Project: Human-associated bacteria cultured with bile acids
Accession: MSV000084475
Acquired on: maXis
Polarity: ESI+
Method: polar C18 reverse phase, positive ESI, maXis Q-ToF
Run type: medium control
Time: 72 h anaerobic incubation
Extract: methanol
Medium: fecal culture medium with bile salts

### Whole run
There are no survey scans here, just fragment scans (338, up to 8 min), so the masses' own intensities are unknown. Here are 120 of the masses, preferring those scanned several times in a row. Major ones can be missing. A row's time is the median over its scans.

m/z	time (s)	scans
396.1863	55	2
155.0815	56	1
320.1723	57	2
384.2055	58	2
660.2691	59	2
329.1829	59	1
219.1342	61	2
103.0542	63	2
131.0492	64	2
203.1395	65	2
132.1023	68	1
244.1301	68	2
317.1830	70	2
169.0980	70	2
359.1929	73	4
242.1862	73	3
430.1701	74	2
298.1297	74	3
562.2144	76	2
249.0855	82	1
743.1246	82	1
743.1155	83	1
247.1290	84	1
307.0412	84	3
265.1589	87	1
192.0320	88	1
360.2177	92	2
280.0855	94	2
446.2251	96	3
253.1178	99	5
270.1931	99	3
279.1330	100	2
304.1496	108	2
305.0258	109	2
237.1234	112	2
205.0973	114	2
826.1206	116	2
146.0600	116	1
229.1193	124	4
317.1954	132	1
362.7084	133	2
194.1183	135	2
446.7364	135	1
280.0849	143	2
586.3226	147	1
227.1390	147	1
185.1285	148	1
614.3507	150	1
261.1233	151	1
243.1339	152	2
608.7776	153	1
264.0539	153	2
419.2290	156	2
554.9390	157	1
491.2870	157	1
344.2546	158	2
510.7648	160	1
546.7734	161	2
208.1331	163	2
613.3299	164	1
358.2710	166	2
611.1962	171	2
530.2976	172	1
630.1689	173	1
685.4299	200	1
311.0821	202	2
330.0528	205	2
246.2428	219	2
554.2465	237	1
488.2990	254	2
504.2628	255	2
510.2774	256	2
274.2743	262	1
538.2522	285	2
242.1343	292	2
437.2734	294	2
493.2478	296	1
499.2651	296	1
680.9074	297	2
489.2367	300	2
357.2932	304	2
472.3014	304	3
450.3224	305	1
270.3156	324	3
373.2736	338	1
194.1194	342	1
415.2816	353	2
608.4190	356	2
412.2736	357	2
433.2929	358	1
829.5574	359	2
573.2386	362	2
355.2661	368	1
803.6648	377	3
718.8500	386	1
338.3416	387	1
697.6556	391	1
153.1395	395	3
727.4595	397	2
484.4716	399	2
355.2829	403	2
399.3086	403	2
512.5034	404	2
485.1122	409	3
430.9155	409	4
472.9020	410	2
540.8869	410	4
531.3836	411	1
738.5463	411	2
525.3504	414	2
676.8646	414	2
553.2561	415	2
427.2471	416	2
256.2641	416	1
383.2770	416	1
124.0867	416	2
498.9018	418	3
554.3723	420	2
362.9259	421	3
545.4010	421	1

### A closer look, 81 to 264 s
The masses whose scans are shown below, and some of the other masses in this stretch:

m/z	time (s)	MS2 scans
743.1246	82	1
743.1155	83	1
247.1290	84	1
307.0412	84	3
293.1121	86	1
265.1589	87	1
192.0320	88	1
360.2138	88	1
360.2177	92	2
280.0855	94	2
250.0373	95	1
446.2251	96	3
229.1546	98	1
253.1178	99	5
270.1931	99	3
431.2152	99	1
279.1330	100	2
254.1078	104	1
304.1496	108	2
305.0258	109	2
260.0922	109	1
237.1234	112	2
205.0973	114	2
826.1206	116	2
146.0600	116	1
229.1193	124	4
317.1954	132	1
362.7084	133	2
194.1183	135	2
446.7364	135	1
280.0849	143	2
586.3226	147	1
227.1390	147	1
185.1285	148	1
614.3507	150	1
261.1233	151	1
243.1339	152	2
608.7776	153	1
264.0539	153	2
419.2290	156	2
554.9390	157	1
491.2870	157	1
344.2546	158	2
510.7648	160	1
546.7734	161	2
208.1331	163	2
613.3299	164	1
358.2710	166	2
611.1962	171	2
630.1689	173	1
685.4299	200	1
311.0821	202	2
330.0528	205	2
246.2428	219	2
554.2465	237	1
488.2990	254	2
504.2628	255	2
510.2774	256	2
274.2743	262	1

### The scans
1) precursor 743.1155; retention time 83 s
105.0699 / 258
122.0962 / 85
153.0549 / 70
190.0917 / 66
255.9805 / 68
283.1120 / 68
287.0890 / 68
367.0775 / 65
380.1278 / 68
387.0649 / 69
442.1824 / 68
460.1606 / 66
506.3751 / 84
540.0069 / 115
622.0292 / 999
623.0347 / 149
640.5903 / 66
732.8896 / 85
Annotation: Small ions: 153.0549 C8H9O3+, 122.0962 C8H12N+, 105.0699 C8H9+. No formula scored well. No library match.

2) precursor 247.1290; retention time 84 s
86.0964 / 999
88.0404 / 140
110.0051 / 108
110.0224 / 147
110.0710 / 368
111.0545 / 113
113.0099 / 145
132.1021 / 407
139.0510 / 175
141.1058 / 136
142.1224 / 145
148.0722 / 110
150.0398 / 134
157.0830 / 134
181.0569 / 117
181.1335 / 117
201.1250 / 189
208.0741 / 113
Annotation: Likely formula C10H18N2O5 ([M+H]+, ion C10H19N2O5+).

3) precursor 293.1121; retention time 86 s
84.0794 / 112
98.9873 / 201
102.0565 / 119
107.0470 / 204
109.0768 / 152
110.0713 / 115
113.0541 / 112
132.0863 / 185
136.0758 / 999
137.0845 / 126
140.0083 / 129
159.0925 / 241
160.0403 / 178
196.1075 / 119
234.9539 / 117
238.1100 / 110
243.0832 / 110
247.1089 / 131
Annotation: Ion formula probably C14H17N2O5+. A better scan would help confirm this.

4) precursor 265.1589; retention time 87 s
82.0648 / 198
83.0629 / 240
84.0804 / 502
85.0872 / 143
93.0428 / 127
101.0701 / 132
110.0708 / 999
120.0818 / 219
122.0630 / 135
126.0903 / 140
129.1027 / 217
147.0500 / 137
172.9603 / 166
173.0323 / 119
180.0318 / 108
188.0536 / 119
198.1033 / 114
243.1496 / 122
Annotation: Small ions: 129.1027 C6H13N2O+, 101.0701 C4H9N2O+, 84.0804 C5H10N+. Often a marker: 84.0804 (lysine or pipecolate immonium); isomers are possible. No formula scored well. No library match.

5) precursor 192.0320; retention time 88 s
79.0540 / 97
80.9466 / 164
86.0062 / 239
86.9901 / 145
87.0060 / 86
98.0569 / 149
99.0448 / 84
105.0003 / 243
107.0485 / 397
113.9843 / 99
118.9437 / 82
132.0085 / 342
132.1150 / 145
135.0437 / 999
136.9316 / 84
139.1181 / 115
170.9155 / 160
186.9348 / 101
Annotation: Ion formula probably C6H10NO4S+. A better scan would help confirm this. Some main peaks are unassigned, so the spectrum may be mixed.

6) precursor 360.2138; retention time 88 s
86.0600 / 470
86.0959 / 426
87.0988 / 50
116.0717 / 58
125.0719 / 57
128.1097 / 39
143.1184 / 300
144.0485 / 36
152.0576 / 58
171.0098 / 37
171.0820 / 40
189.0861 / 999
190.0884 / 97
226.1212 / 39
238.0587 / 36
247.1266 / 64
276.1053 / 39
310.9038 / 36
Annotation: Likely formula C16H29N3O6 ([M+H]+, ion C16H30N3O6+). A better scan would help confirm this. Confidence 0.74.
Structure candidates for C16H29N3O6 [M+H]+, most likely first:
Leu-Val-Glu, CC(C)CC(N)C(=O)NC(C(=O)NC(CCC(=O)O)C(=O)O)C(C)C, p=0.20
Ile-Val-Glu, CCC(C)C(N)C(=O)NC(C(=O)NC(CCC(=O)O)C(=O)O)C(C)C, p=0.09
Val-Ile-Glu, CCC(C)C(NC(=O)C(N)C(C)C)C(=O)NC(CCC(=O)O)C(=O)O, p=0.07
N-(tert-butoxycarbonyl)-isoleucyl-glutamine, CCC(C)C(NC(=O)OC(C)(C)C)C(=O)NC(CCC(N)=O)C(=O)O, p=0.04
not listed, p=0.60
Peak assignments:
86.0600 = C4H8NO+
86.0959 = C5H12N+
125.0719 = C6H9N2O+
143.1184 = C7H15N2O+
189.0861 = C7H13N2O4+

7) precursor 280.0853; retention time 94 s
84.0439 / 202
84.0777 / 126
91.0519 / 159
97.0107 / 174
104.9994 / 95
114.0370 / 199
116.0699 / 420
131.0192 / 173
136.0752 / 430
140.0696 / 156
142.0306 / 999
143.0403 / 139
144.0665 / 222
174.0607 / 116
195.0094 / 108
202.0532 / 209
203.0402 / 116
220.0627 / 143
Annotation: Likely formula C10H17NO6S ([M+H]+, ion C10H18NO6S+). A better scan would help confirm this. Confidence 0.92.
Structure candidates for C10H17NO6S [M+H]+, most likely first:
COC(=O)CCC(NC(CS)C(=O)O)C(=O)OC (in silico), p=0.19
O=C(O)CCCC(NC(CCS)C(=O)O)C(=O)O, p=0.03
not listed, p=0.78
Peak assignments:
84.0439 = C4H6NO+
97.0107 = C5H5S+
114.0370 = C5H8NS+
116.0699 = C5H10NO2+
136.0752 = C8H10NO+
140.0696 = C7H10NO2+
144.0665 = C6H10NO3+
202.0532 = C8H12NO3S+ (loss of C2H6O3)
220.0627 = C8H14NO4S+ (loss of C2H4O2)

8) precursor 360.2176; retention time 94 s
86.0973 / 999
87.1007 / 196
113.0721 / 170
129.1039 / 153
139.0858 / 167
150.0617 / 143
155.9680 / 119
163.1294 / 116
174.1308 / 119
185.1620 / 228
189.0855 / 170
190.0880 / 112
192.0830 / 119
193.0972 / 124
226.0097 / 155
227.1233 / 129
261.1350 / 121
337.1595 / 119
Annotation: Ion formula probably C21H30NO4+. A better scan would help confirm this. Some main peaks are unassigned, so the spectrum may be mixed.

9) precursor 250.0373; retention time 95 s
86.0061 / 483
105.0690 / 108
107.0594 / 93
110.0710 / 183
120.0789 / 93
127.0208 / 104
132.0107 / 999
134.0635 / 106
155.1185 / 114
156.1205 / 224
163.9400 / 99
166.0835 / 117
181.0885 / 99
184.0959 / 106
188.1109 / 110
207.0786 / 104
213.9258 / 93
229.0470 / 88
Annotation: Ion formula probably C8H12NO6S+. A better scan would help confirm this. Confidence 0.76.
Peak assignments:
86.0061 = C3H4NS+
105.0690 = C8H9+
127.0208 = C6H7OS+
132.0107 = C4H6NO2S+
134.0635 = C5H12NOS+

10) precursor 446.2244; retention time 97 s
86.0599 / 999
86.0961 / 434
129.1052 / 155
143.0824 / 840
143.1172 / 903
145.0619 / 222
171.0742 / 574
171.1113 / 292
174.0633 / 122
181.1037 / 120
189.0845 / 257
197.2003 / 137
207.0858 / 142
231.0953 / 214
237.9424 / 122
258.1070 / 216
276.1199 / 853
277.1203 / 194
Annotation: Likely formula C18H31N5O8 ([M+H]+, ion C18H32N5O8+). Confidence 0.86.
Peak assignments:
86.0599 = C4H8NO+
86.0961 = C5H12N+
143.0824 = C6H11N2O2+
143.1172 = C7H15N2O+
171.0742 = C5H9N5O2+•
197.2003 = C12H25N2+
207.0858 = C8H15O6+
231.0953 = C7H13N5O4+•
258.1070 = C10H16N3O5+
276.1199 = C10H18N3O6+

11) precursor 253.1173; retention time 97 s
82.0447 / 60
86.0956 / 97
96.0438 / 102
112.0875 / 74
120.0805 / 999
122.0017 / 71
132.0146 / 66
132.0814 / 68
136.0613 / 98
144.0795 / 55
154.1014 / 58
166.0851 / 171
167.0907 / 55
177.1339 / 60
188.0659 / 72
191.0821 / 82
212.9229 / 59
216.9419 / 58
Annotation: Tentatively Ser-phe, NC(CO)C(=O)NC(Cc1ccccc1)C(=O)O or a related isomer (C12H16N2O4, [M+H]+). A better scan would help confirm this. Confidence 0.65.
Peak assignments:
86.0956 = C5H12N+
96.0438 = C5H6NO+
120.0805 = C8H10N+
132.0814 = C9H10N+
136.0613 = C4H10NO4+
191.0821 = C10H11N2O2+ (loss of C2H6O2)

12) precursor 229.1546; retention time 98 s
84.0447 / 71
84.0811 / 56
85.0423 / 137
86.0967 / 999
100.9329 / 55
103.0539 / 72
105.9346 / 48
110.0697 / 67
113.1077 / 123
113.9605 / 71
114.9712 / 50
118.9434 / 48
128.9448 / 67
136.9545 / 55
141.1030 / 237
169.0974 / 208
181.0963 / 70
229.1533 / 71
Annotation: Ion formula probably C11H21N2O3+. Confidence 0.80. Likely class: Carboxylic acids and derivatives.
Peak assignments:
84.0447 = C4H6NO+
84.0811 = C5H10N+
86.0967 = C5H12N+
103.0539 = C8H7+
113.1077 = C6H13N2+
141.1030 = C7H13N2O+ (loss of C4H8O2)
169.0974 = C8H13N2O2+ (loss of C3H8O)
181.0963 = C9H13N2O2+
229.1533 = precursor

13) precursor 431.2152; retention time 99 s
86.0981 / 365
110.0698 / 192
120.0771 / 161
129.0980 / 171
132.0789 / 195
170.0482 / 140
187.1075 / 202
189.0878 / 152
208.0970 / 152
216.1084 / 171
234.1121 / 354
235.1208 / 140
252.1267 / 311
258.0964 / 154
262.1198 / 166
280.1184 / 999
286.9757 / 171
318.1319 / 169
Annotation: No formula scored well. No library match.

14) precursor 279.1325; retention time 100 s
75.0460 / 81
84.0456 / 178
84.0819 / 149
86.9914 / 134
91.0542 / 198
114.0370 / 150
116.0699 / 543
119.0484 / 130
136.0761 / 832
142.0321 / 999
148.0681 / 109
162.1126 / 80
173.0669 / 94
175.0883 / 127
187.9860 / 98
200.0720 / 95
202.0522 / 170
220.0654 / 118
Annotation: Composition C14H19N2O4+; not identified further. A better scan would help confirm this.

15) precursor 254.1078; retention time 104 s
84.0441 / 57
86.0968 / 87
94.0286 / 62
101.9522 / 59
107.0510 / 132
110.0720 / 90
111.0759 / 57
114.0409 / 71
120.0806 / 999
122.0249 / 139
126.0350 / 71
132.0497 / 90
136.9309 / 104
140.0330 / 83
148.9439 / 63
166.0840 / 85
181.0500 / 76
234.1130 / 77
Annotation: Small ions: 86.0968 C5H12N+. No formula scored well. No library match.

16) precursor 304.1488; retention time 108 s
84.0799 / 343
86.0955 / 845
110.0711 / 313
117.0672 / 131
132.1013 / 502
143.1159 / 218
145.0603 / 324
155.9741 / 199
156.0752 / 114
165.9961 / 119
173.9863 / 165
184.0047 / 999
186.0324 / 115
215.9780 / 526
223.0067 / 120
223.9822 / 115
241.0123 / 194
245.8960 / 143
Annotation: Composition C12H22N3O6+; not identified further. A better scan would help confirm this. Some main peaks are unassigned, so the spectrum may be mixed.

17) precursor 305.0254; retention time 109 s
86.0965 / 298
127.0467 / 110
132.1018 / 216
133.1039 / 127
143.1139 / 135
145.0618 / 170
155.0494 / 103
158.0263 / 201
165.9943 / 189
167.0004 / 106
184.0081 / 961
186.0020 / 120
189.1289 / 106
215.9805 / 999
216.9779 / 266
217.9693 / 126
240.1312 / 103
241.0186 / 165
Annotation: Ion formula probably C10H13N2O5S2+. A better scan would help confirm this.

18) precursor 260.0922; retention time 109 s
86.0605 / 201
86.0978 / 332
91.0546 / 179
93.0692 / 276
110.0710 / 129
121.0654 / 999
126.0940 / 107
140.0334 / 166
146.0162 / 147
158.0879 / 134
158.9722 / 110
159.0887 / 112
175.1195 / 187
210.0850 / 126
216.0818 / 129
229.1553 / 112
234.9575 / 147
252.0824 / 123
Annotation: Likely formula C14H13NO4 ([M+H]+, ion C14H14NO4+).

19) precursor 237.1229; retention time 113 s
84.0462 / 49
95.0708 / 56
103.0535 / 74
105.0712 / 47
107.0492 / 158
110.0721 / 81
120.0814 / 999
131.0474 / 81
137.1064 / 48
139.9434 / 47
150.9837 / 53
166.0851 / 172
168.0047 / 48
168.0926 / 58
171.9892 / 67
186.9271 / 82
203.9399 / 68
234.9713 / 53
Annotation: Likely formula C12H16N2O3 ([M+H]+, ion C12H17N2O3+). Confidence 0.89.
Structure candidates for C12H16N2O3 [M+H]+, most likely first:
beta-Ala-Phe, NCCC(=O)NC(Cc1ccccc1)C(=O)O, p=0.23
Ala-phe, CC(N)C(=O)NC(Cc1ccccc1)C(=O)O, p=0.16
not listed, p=0.61
Peak assignments:
103.0535 = C8H7+
107.0492 = C7H7O+
120.0814 = C8H10N+
137.1064 = C8H13N2+

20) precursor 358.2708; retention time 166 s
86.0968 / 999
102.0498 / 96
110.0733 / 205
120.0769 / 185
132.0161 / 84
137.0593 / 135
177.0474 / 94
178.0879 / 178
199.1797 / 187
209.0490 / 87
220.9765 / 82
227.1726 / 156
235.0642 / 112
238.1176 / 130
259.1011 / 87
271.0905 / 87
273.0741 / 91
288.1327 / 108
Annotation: Composition C18H36N3O4+; not identified further. A better scan would help confirm this. Confidence 0.93.
Structure candidates for C18H35N3O4 [M+H]+, most likely first:
Leu-leu-leu, CC(C)CC(N)C(=O)NC(CC(C)C)C(=O)NC(CC(C)C)C(=O)O, p=0.29
Ile-Ile-Ile, CCC(C)C(N)C(=O)NC(C(=O)NC(C(=O)O)C(C)CC)C(C)CC, p=0.09
Leu-Ile-Ile, CCC(C)C(NC(=O)C(NC(=O)C(N)CC(C)C)C(C)CC)C(=O)O, p=0.05
Leu-Leu-Ile, CCC(C)C(NC(=O)C(CC(C)C)NC(=O)C(N)CC(C)C)C(=O)O, p=0.04
Ile-Ile-Leu, CCC(C)C(N)C(=O)NC(C(=O)NC(CC(C)C)C(=O)O)C(C)CC, p=0.03
not listed, p=0.50
Peak assignments:
86.0968 = C5H12N+
120.0769 = C3H10N3O2+
137.0593 = C8H9O2+
199.1797 = C11H23N2O+

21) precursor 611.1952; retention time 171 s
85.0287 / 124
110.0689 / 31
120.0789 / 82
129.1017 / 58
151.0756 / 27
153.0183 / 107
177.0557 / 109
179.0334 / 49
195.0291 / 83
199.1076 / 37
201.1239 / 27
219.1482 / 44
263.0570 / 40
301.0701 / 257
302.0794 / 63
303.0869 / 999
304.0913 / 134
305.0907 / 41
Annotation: Tentatively Hesperidin, COc1ccc(C2CC(=O)c3c(O)cc(OC4OC(COC5OC(C)C(O)C(O)C5O)C(O)C(O)C4O)cc3O2)cc1O or a related isomer (C28H34O15, [M+H]+). Confidence 0.51. Likely class: Flavonoids.
Peak assignments:
85.0287 = C4H5O2+
153.0183 = C7H5O4+
179.0334 = C9H7O4+
195.0291 = C9H7O5+
301.0701 = C16H13O6+
303.0869 = C16H15O6+

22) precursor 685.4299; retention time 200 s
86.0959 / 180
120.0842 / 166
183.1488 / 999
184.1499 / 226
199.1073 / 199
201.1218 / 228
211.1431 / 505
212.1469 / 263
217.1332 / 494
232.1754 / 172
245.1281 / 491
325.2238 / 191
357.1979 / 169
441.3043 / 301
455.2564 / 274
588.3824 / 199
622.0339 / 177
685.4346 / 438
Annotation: Tentatively CCC(C)C(NC(=O)C(NC(=O)C1CCCN1C(=O)C(Cc1ccccc1)NC(=O)C1CCCN1)C(C)CC)C(=O)NC(C(=O)O)C(C)C or a related isomer (C36H56N6O7, [M+H]+). Confidence 0.51. Likely class: Polypeptides. A better scan would help confirm this.
Structure candidates for C36H56N6O7 [M+H]+, most likely first:
CCC(C)C(NC(=O)C(NC(=O)C1CCCN1C(=O)C(Cc1ccccc1)NC(=O)C1CCCN1)C(C)CC)C(=O)NC(C(=O)O)C(C)C, p=0.14
not listed, p=0.86
Peak assignments:
86.0959 = C5H12N+
183.1488 = C10H19N2O+
199.1073 = C9H15N2O3+
211.1431 = C11H19N2O2+
217.1332 = C13H17N2O+
232.1754 = C9H22N5O2+
245.1281 = C14H17N2O2+
357.1979 = C24H25N2O+
441.3043 = C17H41N6O7+
455.2564 = C26H35N2O5+
685.4346 = precursor

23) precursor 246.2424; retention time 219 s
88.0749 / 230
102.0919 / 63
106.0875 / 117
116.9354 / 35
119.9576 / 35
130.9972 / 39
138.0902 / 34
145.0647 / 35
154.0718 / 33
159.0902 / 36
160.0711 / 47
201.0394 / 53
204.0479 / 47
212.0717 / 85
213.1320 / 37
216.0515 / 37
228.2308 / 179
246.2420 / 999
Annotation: Composition C14H32NO2+; not identified further.

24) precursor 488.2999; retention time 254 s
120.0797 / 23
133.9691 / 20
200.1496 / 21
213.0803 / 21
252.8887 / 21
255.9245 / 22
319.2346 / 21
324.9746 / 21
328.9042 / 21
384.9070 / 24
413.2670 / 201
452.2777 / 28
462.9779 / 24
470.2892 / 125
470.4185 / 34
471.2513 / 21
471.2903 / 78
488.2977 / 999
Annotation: Tentatively glycocholic acid, CC(CCC(=O)NCC(=O)O)C1CCC2C3C(O)CC4CC(O)CCC4(C)C3CC(O)C12C or a related isomer (C26H43NO6, [M+Na]+).

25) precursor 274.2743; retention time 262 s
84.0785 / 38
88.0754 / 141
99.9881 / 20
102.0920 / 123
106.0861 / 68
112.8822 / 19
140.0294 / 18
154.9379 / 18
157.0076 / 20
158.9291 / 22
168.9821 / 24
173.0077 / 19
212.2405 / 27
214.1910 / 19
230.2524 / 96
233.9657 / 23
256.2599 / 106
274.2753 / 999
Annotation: Tentatively Lauryldiethanolamine, CCCCCCCCCCCCN(CCO)CCO or a related isomer (C16H35NO2, [M+H]+).

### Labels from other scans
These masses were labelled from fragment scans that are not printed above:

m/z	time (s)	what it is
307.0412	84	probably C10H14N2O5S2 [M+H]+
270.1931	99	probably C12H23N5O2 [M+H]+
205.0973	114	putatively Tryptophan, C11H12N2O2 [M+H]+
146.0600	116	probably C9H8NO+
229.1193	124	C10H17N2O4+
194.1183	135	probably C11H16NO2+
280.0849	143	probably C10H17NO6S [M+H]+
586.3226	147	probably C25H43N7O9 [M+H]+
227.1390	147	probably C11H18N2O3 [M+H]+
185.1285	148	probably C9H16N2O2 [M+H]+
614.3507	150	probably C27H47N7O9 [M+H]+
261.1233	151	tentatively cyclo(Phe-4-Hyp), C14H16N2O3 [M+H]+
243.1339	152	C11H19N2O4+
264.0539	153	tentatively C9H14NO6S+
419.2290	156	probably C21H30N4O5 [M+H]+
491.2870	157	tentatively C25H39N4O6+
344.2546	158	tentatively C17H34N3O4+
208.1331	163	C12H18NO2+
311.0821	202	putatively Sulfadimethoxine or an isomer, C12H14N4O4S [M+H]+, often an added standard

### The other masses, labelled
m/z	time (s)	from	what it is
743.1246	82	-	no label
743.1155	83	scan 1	no label
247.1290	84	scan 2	probably C10H18N2O5 [M+H]+
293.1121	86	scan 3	tentatively C14H17N2O5+
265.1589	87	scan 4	no label
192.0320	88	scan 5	tentatively C6H10NO4S+ (the spectrum may be mixed)
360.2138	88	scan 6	probably C16H29N3O6 [M+H]+
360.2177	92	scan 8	tentatively C21H30NO4+ (the spectrum may be mixed)
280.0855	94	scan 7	probably C10H17NO6S [M+H]+
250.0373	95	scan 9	tentatively C8H12NO6S+
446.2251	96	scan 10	probably C18H31N5O8 [M+H]+
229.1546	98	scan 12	tentatively C11H21N2O3+
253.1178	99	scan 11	tentatively Ser-phe or an isomer, C12H16N2O4 [M+H]+
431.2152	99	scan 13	no label
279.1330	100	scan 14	probably C14H19N2O4+
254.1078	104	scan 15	no label
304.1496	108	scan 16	probably C12H22N3O6+ (the spectrum may be mixed)
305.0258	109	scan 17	tentatively C10H13N2O5S2+
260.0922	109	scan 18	probably C14H13NO4 [M+H]+
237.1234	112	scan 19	probably C12H16N2O3 [M+H]+
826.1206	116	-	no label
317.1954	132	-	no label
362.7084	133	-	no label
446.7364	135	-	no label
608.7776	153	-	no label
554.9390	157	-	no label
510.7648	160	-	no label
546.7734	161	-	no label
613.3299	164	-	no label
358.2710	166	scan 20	probably C18H36N3O4+
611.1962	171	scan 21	tentatively Hesperidin or an isomer, C28H34O15 [M+H]+
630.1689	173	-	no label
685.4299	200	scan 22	tentatively CCC(C)C(NC(=O)C(NC(=O)C1CCCN1C(=O)C(Cc1ccccc1)NC(=O)C1CCCN1)C(C)CC)C(=O)NC(C(=O)O)C(C)C or an isomer, C36H56N6O7 [M+H]+
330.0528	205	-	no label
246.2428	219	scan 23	probably C14H32NO2+
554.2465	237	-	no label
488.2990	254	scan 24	tentatively glycocholic acid or an isomer, C26H43NO6 [M+Na]+
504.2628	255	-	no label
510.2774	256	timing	probably [M+2Na-H]+ of the molecule that gives 488.2990 (tentatively glycocholic acid or an isomer)
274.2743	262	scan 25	tentatively Lauryldiethanolamine or an isomer, C16H35NO2 [M+H]+, usually a lab contaminant

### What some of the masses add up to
- At 254 s, 2 masses probably come from one molecule, tentatively glycocholic acid or an isomer (C26H43NO6): 488.2990 [M+Na]+ and 510.2774 [M+2Na-H]+.